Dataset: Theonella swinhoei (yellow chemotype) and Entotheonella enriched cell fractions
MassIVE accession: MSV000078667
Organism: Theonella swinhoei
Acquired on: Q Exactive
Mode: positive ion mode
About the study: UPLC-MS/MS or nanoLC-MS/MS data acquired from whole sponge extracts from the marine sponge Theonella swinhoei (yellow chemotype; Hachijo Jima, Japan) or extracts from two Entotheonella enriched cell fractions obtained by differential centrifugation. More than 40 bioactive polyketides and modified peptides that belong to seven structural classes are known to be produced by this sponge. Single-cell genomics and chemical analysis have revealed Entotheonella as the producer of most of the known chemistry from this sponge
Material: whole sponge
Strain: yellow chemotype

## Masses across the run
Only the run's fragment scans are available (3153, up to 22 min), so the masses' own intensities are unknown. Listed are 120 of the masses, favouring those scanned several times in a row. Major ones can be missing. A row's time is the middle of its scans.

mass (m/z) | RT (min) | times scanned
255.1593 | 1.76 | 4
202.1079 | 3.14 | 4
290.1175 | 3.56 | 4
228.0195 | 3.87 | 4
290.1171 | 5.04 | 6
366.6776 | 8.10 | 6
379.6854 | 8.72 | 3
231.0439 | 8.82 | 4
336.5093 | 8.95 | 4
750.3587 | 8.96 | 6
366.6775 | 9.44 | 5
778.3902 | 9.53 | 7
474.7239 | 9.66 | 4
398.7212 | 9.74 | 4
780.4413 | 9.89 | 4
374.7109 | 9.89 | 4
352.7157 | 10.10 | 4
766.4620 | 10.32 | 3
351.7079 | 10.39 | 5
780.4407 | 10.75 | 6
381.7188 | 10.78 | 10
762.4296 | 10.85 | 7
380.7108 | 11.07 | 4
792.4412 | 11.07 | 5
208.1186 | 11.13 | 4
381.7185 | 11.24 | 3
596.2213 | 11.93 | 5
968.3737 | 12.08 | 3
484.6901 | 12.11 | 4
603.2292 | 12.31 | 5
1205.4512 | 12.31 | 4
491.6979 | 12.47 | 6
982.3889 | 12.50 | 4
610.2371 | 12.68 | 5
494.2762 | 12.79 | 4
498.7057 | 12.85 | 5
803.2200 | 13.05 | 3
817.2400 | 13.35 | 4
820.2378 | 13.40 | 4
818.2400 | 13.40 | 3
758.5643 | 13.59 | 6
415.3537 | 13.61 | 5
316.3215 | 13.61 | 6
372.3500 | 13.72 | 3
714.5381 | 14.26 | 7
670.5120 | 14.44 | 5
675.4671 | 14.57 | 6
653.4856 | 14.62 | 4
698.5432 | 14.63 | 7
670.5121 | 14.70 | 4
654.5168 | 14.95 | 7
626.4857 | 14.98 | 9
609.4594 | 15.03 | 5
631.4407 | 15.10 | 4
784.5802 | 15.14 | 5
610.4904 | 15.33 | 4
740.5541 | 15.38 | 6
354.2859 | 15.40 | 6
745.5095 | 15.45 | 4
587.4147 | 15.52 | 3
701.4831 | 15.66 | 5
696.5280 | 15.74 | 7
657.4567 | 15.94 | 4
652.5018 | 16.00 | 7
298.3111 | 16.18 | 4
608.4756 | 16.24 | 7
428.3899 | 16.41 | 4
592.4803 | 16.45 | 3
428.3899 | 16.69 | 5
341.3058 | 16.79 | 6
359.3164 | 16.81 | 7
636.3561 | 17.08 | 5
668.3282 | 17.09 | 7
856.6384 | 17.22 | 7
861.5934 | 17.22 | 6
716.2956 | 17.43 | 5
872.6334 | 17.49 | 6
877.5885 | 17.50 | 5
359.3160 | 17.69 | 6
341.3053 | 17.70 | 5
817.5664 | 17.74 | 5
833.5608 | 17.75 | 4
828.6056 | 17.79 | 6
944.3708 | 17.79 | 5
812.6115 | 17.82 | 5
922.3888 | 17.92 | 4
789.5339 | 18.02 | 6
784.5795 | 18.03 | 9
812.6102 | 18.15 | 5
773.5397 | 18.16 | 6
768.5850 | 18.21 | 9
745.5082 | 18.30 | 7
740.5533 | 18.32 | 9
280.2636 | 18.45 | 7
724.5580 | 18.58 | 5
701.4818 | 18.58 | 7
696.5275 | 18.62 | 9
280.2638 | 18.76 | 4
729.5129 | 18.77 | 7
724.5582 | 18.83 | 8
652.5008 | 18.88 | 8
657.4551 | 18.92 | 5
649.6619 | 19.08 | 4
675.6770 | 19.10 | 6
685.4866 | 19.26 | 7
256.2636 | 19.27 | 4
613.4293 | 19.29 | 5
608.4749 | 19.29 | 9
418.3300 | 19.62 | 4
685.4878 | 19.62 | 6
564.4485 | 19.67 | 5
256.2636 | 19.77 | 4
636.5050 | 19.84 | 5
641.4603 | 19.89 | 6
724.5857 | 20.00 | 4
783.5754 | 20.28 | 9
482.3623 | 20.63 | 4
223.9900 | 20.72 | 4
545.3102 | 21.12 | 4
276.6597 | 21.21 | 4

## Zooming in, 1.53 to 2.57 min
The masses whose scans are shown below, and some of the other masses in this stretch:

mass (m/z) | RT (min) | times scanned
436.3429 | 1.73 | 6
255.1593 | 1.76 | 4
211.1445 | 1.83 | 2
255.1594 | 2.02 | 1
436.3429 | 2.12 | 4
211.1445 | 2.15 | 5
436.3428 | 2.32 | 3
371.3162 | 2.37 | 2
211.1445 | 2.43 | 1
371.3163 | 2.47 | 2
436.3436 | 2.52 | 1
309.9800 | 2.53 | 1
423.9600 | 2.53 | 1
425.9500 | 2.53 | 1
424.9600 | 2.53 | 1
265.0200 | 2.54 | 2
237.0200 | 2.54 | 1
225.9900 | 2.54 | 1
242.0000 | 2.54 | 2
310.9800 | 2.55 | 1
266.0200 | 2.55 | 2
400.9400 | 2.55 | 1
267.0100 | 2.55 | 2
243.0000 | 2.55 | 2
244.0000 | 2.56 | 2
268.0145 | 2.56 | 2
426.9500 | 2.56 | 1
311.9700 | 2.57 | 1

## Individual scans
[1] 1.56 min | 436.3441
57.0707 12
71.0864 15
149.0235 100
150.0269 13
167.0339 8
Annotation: Likely formula C26H42O4 ([M+NH4]+, ion C26H46NO4+). Confidence 0.92.
Peak formulas, by exact mass: m/z 57.0707 C4H9+; m/z 71.0864 C5H11+; m/z 149.0235 C8H5O3+; m/z 167.0339 C8H7O4+
Structure candidates for C26H42O4 [M+NH4]+, most likely first: Dinonyl phthalate, CCCCCCCCCOC(=O)c1ccccc1C(=O)OCCCCCCCCC: 0.11; Octyl decyl phthalate, CCCCCCCCCCOC(=O)c1ccccc1C(=O)OCCCCCCCC: 0.05; 1-O-heptyl 2-O-undecyl benzene-1,2-dicarboxylate, CCCCCCCCCCCOC(=O)c1ccccc1C(=O)OCCCCCCC: 0.04; bis(2-ethylheptyl) benzene-1,2-dicarboxylate, CCCCCC(CC)COC(=O)c1ccccc1C(=O)OCC(CC)CCCCC: 0.03; not listed: 0.77

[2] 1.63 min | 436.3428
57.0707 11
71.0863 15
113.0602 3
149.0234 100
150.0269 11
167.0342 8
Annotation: Likely formula C26H42O4 ([M+NH4]+, ion C26H46NO4+). Confidence 0.92. Class: Benzene and substituted derivatives.
Peak formulas, by exact mass: m/z 57.0707 C4H9+; m/z 71.0863 C5H11+; m/z 149.0234 C8H5O3+; m/z 167.0342 C8H7O4+
Structure candidates for C26H42O4 [M+NH4]+, most likely first: Dinonyl phthalate, CCCCCCCCCOC(=O)c1ccccc1C(=O)OCCCCCCCCC: 0.11; Octyl decyl phthalate, CCCCCCCCCCOC(=O)c1ccccc1C(=O)OCCCCCCCC: 0.05; 1-O-heptyl 2-O-undecyl benzene-1,2-dicarboxylate, CCCCCCCCCCCOC(=O)c1ccccc1C(=O)OCCCCCCC: 0.04; bis(2-ethylheptyl) benzene-1,2-dicarboxylate, CCCCCC(CC)COC(=O)c1ccccc1C(=O)OCC(CC)CCCCC: 0.03; not listed: 0.77

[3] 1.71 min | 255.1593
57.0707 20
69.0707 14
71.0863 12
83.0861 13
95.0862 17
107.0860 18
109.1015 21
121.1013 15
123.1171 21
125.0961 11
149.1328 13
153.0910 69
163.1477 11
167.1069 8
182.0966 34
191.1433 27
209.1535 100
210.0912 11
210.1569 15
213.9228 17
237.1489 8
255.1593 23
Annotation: Likely formula C14H22O4 ([M+H]+, ion C14H23O4+). Confidence 0.94.
Peak formulas, by exact mass: m/z 57.0707 C4H9+; m/z 69.0707 C5H9+; m/z 71.0863 C5H11+; m/z 83.0861 C6H11+; m/z 95.0862 C7H11+; m/z 107.0860 C8H11+; m/z 109.1015 C8H13+; m/z 121.1013 C9H13+; m/z 123.1171 C9H15+; m/z 125.0961 C8H13O+; m/z 149.1328 C11H17+; m/z 153.0910 C9H13O2+; m/z 163.1477 C12H19+ (C2H4O4 lost); m/z 167.1069 C10H15O2+ (C4H8O2 lost); m/z 191.1433 C13H19O+ (CH2O2 + H2O lost); m/z 209.1535 C13H21O2+ (CH2O2 lost); m/z 237.1489 C14H21O3+ (H2O lost); m/z 255.1593 precursor
Structure candidates for C14H22O4 [M+H]+, most likely first: CC(C)C1CC(C2CC(C(C)C)C(=O)O2)OC1=O: 0.13; CC1CCC2C(CC(=O)O)C1(C(=O)O)CC2(C)C: 0.06; CC(C)C12CCC(C)(CC1)C(C(=O)O)C2C(=O)O: 0.04; 1,2-di(propan-2-yl)cyclohex-4-ene-1,2-dicarboxylic acid, CC(C)C1(C(=O)O)CC=CCC1(C(=O)O)C(C)C: 0.03; not listed: 0.74

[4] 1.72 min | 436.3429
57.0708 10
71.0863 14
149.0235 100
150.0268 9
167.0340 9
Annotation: Likely formula C26H42O4 ([M+NH4]+, ion C26H46NO4+). Confidence 0.92.
Peak formulas, by exact mass: m/z 57.0708 C4H9+; m/z 71.0863 C5H11+; m/z 149.0235 C8H5O3+; m/z 167.0340 C8H7O4+
Structure candidates for C26H42O4 [M+NH4]+, most likely first: Dinonyl phthalate, CCCCCCCCCOC(=O)c1ccccc1C(=O)OCCCCCCCCC: 0.11; Octyl decyl phthalate, CCCCCCCCCCOC(=O)c1ccccc1C(=O)OCCCCCCCC: 0.05; 1-O-heptyl 2-O-undecyl benzene-1,2-dicarboxylate, CCCCCCCCCCCOC(=O)c1ccccc1C(=O)OCCCCCCC: 0.04; bis(2-ethylheptyl) benzene-1,2-dicarboxylate, CCCCCC(CC)COC(=O)c1ccccc1C(=O)OCC(CC)CCCCC: 0.03; not listed: 0.77

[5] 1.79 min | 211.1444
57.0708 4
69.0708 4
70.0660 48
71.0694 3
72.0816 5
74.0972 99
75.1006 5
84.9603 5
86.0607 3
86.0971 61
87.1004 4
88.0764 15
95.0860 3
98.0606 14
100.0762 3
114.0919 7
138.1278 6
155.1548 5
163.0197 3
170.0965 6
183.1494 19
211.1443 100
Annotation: Composition C11H19N2O2+; not identified further. Confidence 1.00.
Peak formulas, by exact mass: m/z 70.0660 C4H8N+; m/z 72.0816 C4H10N+; m/z 74.0972 C4H12N+; m/z 86.0971 C5H12N+; m/z 88.0764 C4H10NO+; m/z 98.0606 C5H8NO+; m/z 114.0919 C6H12NO+ (C5H7NO lost); m/z 138.1278 C9H16N+ (C2H3NO2 lost); m/z 155.1548 C9H19N2+ (C2O2 lost); m/z 183.1494 C10H19N2O+ (CO lost); m/z 211.1443 precursor

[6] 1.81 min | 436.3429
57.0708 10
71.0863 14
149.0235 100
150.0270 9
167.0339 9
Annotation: Likely formula C26H42O4 ([M+NH4]+, ion C26H46NO4+). Confidence 0.92. Class: Benzene and substituted derivatives.
Peak formulas, by exact mass: m/z 57.0708 C4H9+; m/z 71.0863 C5H11+; m/z 149.0235 C8H5O3+; m/z 167.0339 C8H7O4+
Structure candidates for C26H42O4 [M+NH4]+, most likely first: Dinonyl phthalate, CCCCCCCCCOC(=O)c1ccccc1C(=O)OCCCCCCCCC: 0.11; Octyl decyl phthalate, CCCCCCCCCCOC(=O)c1ccccc1C(=O)OCCCCCCCC: 0.05; 1-O-heptyl 2-O-undecyl benzene-1,2-dicarboxylate, CCCCCCCCCCCOC(=O)c1ccccc1C(=O)OCCCCCCC: 0.04; bis(2-ethylheptyl) benzene-1,2-dicarboxylate, CCCCCC(CC)COC(=O)c1ccccc1C(=O)OCC(CC)CCCCC: 0.03; not listed: 0.77

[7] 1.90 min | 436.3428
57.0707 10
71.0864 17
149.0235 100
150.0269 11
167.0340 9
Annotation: Likely formula C26H42O4 ([M+NH4]+, ion C26H46NO4+). Confidence 0.92.
Peak formulas, by exact mass: m/z 57.0707 C4H9+; m/z 71.0864 C5H11+; m/z 149.0235 C8H5O3+; m/z 167.0340 C8H7O4+
Structure candidates for C26H42O4 [M+NH4]+, most likely first: Dinonyl phthalate, CCCCCCCCCOC(=O)c1ccccc1C(=O)OCCCCCCCCC: 0.11; Octyl decyl phthalate, CCCCCCCCCCOC(=O)c1ccccc1C(=O)OCCCCCCCC: 0.05; 1-O-heptyl 2-O-undecyl benzene-1,2-dicarboxylate, CCCCCCCCCCCOC(=O)c1ccccc1C(=O)OCCCCCCC: 0.04; bis(2-ethylheptyl) benzene-1,2-dicarboxylate, CCCCCC(CC)COC(=O)c1ccccc1C(=O)OCC(CC)CCCCC: 0.03; not listed: 0.77

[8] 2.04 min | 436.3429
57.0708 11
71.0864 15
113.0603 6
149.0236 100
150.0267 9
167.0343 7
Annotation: Likely formula C26H42O4 ([M+NH4]+, ion C26H46NO4+). Confidence 0.92.
Peak formulas, by exact mass: m/z 57.0708 C4H9+; m/z 71.0864 C5H11+; m/z 113.0603 C6H9O2+; m/z 149.0236 C8H5O3+; m/z 167.0343 C8H7O4+
Structure candidates for C26H42O4 [M+NH4]+, most likely first: Dinonyl phthalate, CCCCCCCCCOC(=O)c1ccccc1C(=O)OCCCCCCCCC: 0.11; Octyl decyl phthalate, CCCCCCCCCCOC(=O)c1ccccc1C(=O)OCCCCCCCC: 0.05; 1-O-heptyl 2-O-undecyl benzene-1,2-dicarboxylate, CCCCCCCCCCCOC(=O)c1ccccc1C(=O)OCCCCCCC: 0.04; bis(2-ethylheptyl) benzene-1,2-dicarboxylate, CCCCCC(CC)COC(=O)c1ccccc1C(=O)OCC(CC)CCCCC: 0.03; not listed: 0.77

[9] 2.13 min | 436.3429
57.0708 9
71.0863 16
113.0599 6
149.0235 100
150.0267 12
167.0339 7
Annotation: Likely formula C26H42O4 ([M+NH4]+, ion C26H46NO4+). Confidence 0.91.
Peak formulas, by exact mass: m/z 57.0708 C4H9+; m/z 71.0863 C5H11+; m/z 113.0599 C6H9O2+; m/z 149.0235 C8H5O3+; m/z 167.0339 C8H7O4+
Structure candidates for C26H42O4 [M+NH4]+, most likely first: Dinonyl phthalate, CCCCCCCCCOC(=O)c1ccccc1C(=O)OCCCCCCCCC: 0.11; Octyl decyl phthalate, CCCCCCCCCCOC(=O)c1ccccc1C(=O)OCCCCCCCC: 0.05; 1-O-heptyl 2-O-undecyl benzene-1,2-dicarboxylate, CCCCCCCCCCCOC(=O)c1ccccc1C(=O)OCCCCCCC: 0.04; bis(2-ethylheptyl) benzene-1,2-dicarboxylate, CCCCCC(CC)COC(=O)c1ccccc1C(=O)OCC(CC)CCCCC: 0.03; not listed: 0.77

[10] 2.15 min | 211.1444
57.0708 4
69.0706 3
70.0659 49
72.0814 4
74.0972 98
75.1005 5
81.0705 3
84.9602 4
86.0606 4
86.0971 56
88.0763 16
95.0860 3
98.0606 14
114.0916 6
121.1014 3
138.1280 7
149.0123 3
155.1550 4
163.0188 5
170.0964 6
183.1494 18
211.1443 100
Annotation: Likely formula C11H18N2O2 ([M+H]+, ion C11H19N2O2+). Confidence 0.99.
Peak formulas, by exact mass: m/z 70.0659 C4H8N+; m/z 74.0972 C4H12N+; m/z 86.0606 C4H8NO+; m/z 86.0971 C5H12N+; m/z 88.0763 C4H10NO+; m/z 98.0606 C5H8NO+; m/z 114.0916 C6H12NO+ (C5H7NO lost); m/z 138.1280 C9H16N+ (C2H3NO2 lost); m/z 183.1494 C10H19N2O+ (CO lost); m/z 211.1443 precursor
Structure candidates for C11H18N2O2 [M+H]+, most likely first: Cyclo(proline-leucine), CC(C)CC1NC(=O)C2CCCN2C1=O: 0.17; not listed: 0.83

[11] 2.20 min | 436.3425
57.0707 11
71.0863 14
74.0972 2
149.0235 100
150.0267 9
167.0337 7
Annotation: Likely formula C26H42O4 ([M+NH4]+, ion C26H46NO4+). Confidence 0.92.
Peak formulas, by exact mass: m/z 57.0707 C4H9+; m/z 71.0863 C5H11+; m/z 149.0235 C8H5O3+; m/z 167.0337 C8H7O4+
Structure candidates for C26H42O4 [M+NH4]+, most likely first: Dinonyl phthalate, CCCCCCCCCOC(=O)c1ccccc1C(=O)OCCCCCCCCC: 0.11; Octyl decyl phthalate, CCCCCCCCCCOC(=O)c1ccccc1C(=O)OCCCCCCCC: 0.05; 1-O-heptyl 2-O-undecyl benzene-1,2-dicarboxylate, CCCCCCCCCCCOC(=O)c1ccccc1C(=O)OCCCCCCC: 0.04; bis(2-ethylheptyl) benzene-1,2-dicarboxylate, CCCCCC(CC)COC(=O)c1ccccc1C(=O)OCC(CC)CCCCC: 0.03; not listed: 0.77

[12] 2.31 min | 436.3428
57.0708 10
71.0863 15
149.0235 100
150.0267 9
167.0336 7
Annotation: Likely formula C26H42O4 ([M+NH4]+, ion C26H46NO4+). Confidence 0.92.
Peak formulas, by exact mass: m/z 57.0708 C4H9+; m/z 71.0863 C5H11+; m/z 149.0235 C8H5O3+; m/z 167.0336 C8H7O4+
Structure candidates for C26H42O4 [M+NH4]+, most likely first: Dinonyl phthalate, CCCCCCCCCOC(=O)c1ccccc1C(=O)OCCCCCCCCC: 0.11; Octyl decyl phthalate, CCCCCCCCCCOC(=O)c1ccccc1C(=O)OCCCCCCCC: 0.05; 1-O-heptyl 2-O-undecyl benzene-1,2-dicarboxylate, CCCCCCCCCCCOC(=O)c1ccccc1C(=O)OCCCCCCC: 0.04; bis(2-ethylheptyl) benzene-1,2-dicarboxylate, CCCCCC(CC)COC(=O)c1ccccc1C(=O)OCC(CC)CCCCC: 0.03; not listed: 0.77

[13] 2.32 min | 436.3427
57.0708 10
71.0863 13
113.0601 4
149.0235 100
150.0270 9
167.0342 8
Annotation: Likely formula C26H42O4 ([M+NH4]+, ion C26H46NO4+). Confidence 0.92. Class: Benzene and substituted derivatives.
Peak formulas, by exact mass: m/z 57.0708 C4H9+; m/z 71.0863 C5H11+; m/z 113.0601 C6H9O2+; m/z 149.0235 C8H5O3+; m/z 167.0342 C8H7O4+
Structure candidates for C26H42O4 [M+NH4]+, most likely first: Dinonyl phthalate, CCCCCCCCCOC(=O)c1ccccc1C(=O)OCCCCCCCCC: 0.11; Octyl decyl phthalate, CCCCCCCCCCOC(=O)c1ccccc1C(=O)OCCCCCCCC: 0.05; 1-O-heptyl 2-O-undecyl benzene-1,2-dicarboxylate, CCCCCCCCCCCOC(=O)c1ccccc1C(=O)OCCCCCCC: 0.04; bis(2-ethylheptyl) benzene-1,2-dicarboxylate, CCCCCC(CC)COC(=O)c1ccccc1C(=O)OCC(CC)CCCCC: 0.03; not listed: 0.77

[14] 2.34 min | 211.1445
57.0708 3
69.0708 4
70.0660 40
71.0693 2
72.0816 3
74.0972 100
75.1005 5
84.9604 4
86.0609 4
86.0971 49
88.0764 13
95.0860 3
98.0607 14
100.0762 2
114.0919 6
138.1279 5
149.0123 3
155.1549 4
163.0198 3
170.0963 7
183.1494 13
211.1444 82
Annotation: Likely formula C11H18N2O2 ([M+H]+, ion C11H19N2O2+). Confidence 0.99.
Peak formulas, by exact mass: m/z 70.0660 C4H8N+; m/z 74.0972 C4H12N+; m/z 86.0971 C5H12N+; m/z 88.0764 C4H10NO+; m/z 98.0607 C5H8NO+; m/z 114.0919 C6H12NO+ (C5H7NO lost); m/z 138.1279 C9H16N+ (C2H3NO2 lost); m/z 183.1494 C10H19N2O+ (CO lost); m/z 211.1444 precursor
Structure candidates for C11H18N2O2 [M+H]+, most likely first: Cyclo(proline-leucine), CC(C)CC1NC(=O)C2CCCN2C1=O: 0.17; not listed: 0.83

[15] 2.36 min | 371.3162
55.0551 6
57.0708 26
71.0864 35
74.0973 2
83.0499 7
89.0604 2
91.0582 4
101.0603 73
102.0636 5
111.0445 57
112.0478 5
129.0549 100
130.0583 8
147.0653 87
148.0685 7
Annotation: [M+H]+, C22H42O4, CCCCC(CC)COC(=O)CCCCC(=O)OCC(CC)CCCC, Di(2-ethylhexyl) adipate [level 2] A positional isomer or stereoisomer could give the same spectrum.
Peak formulas, by exact mass: m/z 55.0551 C4H7+; m/z 57.0708 C4H9+ (piece *CCCC); m/z 71.0864 C5H11+; m/z 83.0499 C5H7O+; m/z 101.0603 C5H9O2+; m/z 111.0445 C6H7O2+; m/z 129.0549 C6H9O3+; m/z 147.0653 C6H11O4+

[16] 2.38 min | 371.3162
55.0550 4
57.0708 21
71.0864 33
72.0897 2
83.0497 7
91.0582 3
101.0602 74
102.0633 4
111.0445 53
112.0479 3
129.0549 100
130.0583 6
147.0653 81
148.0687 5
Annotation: Putatively Di(2-ethylhexyl) adipate (C22H42O4, [M+H]+): CCCCC(CC)COC(=O)CCCCC(=O)OCC(CC)CCCC.
Peak formulas, by exact mass: m/z 55.0550 C4H7+; m/z 57.0708 C4H9+ (piece *CCCC); m/z 71.0864 C5H11+; m/z 83.0497 C5H7O+; m/z 101.0602 C5H9O2+; m/z 111.0445 C6H7O2+; m/z 129.0549 C6H9O3+; m/z 147.0653 C6H11O4+

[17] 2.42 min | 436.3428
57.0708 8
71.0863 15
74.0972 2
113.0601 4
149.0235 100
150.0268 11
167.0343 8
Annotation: Likely formula C26H42O4 ([M+NH4]+, ion C26H46NO4+). Confidence 0.95.
Peak formulas, by exact mass: m/z 57.0708 C4H9+; m/z 71.0863 C5H11+; m/z 113.0601 C6H9O2+; m/z 149.0235 C8H5O3+; m/z 167.0343 C8H7O4+

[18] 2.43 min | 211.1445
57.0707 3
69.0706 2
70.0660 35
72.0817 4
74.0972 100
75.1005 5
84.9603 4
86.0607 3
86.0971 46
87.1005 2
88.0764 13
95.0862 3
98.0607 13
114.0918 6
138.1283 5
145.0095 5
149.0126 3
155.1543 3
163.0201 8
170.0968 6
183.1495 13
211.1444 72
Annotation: Likely formula C11H18N2O2 ([M+H]+, ion C11H19N2O2+). Confidence 0.99.
Peak formulas, by exact mass: m/z 70.0660 C4H8N+; m/z 74.0972 C4H12N+; m/z 86.0971 C5H12N+; m/z 88.0764 C4H10NO+; m/z 98.0607 C5H8NO+; m/z 114.0918 C6H12NO+ (C5H7NO lost); m/z 138.1283 C9H16N+ (C2H3NO2 lost); m/z 183.1495 C10H19N2O+ (CO lost); m/z 211.1444 precursor
Structure candidates for C11H18N2O2 [M+H]+, most likely first: Cyclo(proline-leucine), CC(C)CC1NC(=O)C2CCCN2C1=O: 0.17; not listed: 0.83

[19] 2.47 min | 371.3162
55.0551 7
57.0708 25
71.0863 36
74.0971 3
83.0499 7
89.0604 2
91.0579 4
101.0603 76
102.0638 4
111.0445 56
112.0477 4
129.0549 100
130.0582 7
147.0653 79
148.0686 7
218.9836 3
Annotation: Putatively Di(2-ethylhexyl) adipate (C22H42O4, [M+H]+): CCCCC(CC)COC(=O)CCCCC(=O)OCC(CC)CCCC.
Peak formulas, by exact mass: m/z 55.0551 C4H7+; m/z 57.0708 C4H9+ (piece *CCCC); m/z 71.0863 C5H11+; m/z 83.0499 C5H7O+; m/z 101.0603 C5H9O2+; m/z 111.0445 C6H7O2+; m/z 129.0549 C6H9O3+; m/z 147.0653 C6H11O4+

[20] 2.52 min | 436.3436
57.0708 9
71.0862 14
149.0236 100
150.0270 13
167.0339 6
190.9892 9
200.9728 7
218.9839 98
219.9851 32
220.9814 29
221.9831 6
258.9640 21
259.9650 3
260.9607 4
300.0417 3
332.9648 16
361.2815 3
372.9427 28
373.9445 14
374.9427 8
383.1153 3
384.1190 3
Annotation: Tentatively Diisononyl phthalate, CC(C)CCCCCCOC(=O)c1ccccc1C(=O)OCCCCCCC(C)C or a related isomer (C26H42O4, [M+NH4]+). Much of the strong signal is not assigned to this ion.

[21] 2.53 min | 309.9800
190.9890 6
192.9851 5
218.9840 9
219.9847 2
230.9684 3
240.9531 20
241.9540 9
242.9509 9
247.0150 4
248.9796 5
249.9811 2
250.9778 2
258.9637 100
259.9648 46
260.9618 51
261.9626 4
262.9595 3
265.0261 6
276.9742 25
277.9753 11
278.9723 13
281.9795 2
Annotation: Reads as inorganic or metal-containing ion. Confidence 0.65.

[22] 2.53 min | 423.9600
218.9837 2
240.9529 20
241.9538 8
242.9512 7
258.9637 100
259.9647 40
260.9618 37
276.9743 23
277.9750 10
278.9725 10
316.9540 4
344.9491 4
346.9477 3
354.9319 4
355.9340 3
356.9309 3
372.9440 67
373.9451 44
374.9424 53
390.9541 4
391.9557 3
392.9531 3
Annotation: Reads as inorganic or metal-containing ion. Confidence 0.65.

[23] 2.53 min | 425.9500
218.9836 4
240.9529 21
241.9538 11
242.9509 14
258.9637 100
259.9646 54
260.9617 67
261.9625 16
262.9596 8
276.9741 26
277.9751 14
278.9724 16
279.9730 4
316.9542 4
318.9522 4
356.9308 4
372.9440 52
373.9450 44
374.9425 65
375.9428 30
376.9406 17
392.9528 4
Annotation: Reads as inorganic or metal-containing ion. Confidence 0.65.

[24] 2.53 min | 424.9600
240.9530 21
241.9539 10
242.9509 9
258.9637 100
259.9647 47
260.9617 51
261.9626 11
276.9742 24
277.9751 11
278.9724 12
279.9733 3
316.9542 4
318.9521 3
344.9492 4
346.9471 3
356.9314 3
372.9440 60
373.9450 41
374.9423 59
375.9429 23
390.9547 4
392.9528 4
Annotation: Reads as inorganic or metal-containing ion. Confidence 0.80.

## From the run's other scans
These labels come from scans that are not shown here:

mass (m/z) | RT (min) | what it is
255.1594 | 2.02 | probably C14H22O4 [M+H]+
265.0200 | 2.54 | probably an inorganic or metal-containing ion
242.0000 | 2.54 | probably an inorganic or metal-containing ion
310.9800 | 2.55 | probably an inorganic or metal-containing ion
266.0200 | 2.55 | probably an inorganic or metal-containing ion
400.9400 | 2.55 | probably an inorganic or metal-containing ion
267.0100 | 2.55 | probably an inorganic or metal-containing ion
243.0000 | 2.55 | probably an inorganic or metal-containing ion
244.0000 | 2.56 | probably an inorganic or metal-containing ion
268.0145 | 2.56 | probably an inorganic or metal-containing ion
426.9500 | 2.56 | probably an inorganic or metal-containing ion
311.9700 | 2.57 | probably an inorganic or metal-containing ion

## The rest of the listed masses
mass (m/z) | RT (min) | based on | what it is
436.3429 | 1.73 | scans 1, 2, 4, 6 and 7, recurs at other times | probably C26H42O4 [M+NH4]+ (perhaps background, or a peak's tail)
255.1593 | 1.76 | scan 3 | probably C14H22O4 [M+H]+
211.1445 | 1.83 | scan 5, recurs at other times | C11H19N2O2+ (perhaps background, or a peak's tail)
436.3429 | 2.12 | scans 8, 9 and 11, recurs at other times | probably C26H42O4 [M+NH4]+ (perhaps background, or a peak's tail)
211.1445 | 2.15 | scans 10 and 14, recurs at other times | probably C11H18N2O2 [M+H]+ (perhaps background, or a peak's tail)
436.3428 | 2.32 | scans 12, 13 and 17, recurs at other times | probably C26H42O4 [M+NH4]+ (perhaps background, or a peak's tail)
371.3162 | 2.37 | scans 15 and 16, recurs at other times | putatively Di(2-ethylhexyl) adipate, C22H42O4 [M+H]+, usually a lab contaminant (perhaps background, or a peak's tail)
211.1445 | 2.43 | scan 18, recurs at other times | probably C11H18N2O2 [M+H]+ (perhaps background, or a peak's tail)
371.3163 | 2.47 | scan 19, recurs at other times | putatively Di(2-ethylhexyl) adipate, C22H42O4 [M+H]+, usually a lab contaminant (perhaps background, or a peak's tail)
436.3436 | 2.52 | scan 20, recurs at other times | tentatively Diisononyl phthalate or an isomer, C26H42O4 [M+NH4]+ (the spectrum may be mixed), usually a lab contaminant (perhaps background, or a peak's tail)
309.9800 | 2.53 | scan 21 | probably an inorganic or metal-containing ion
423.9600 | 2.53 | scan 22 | probably an inorganic or metal-containing ion
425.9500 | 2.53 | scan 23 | probably an inorganic or metal-containing ion
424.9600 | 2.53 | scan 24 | probably an inorganic or metal-containing ion
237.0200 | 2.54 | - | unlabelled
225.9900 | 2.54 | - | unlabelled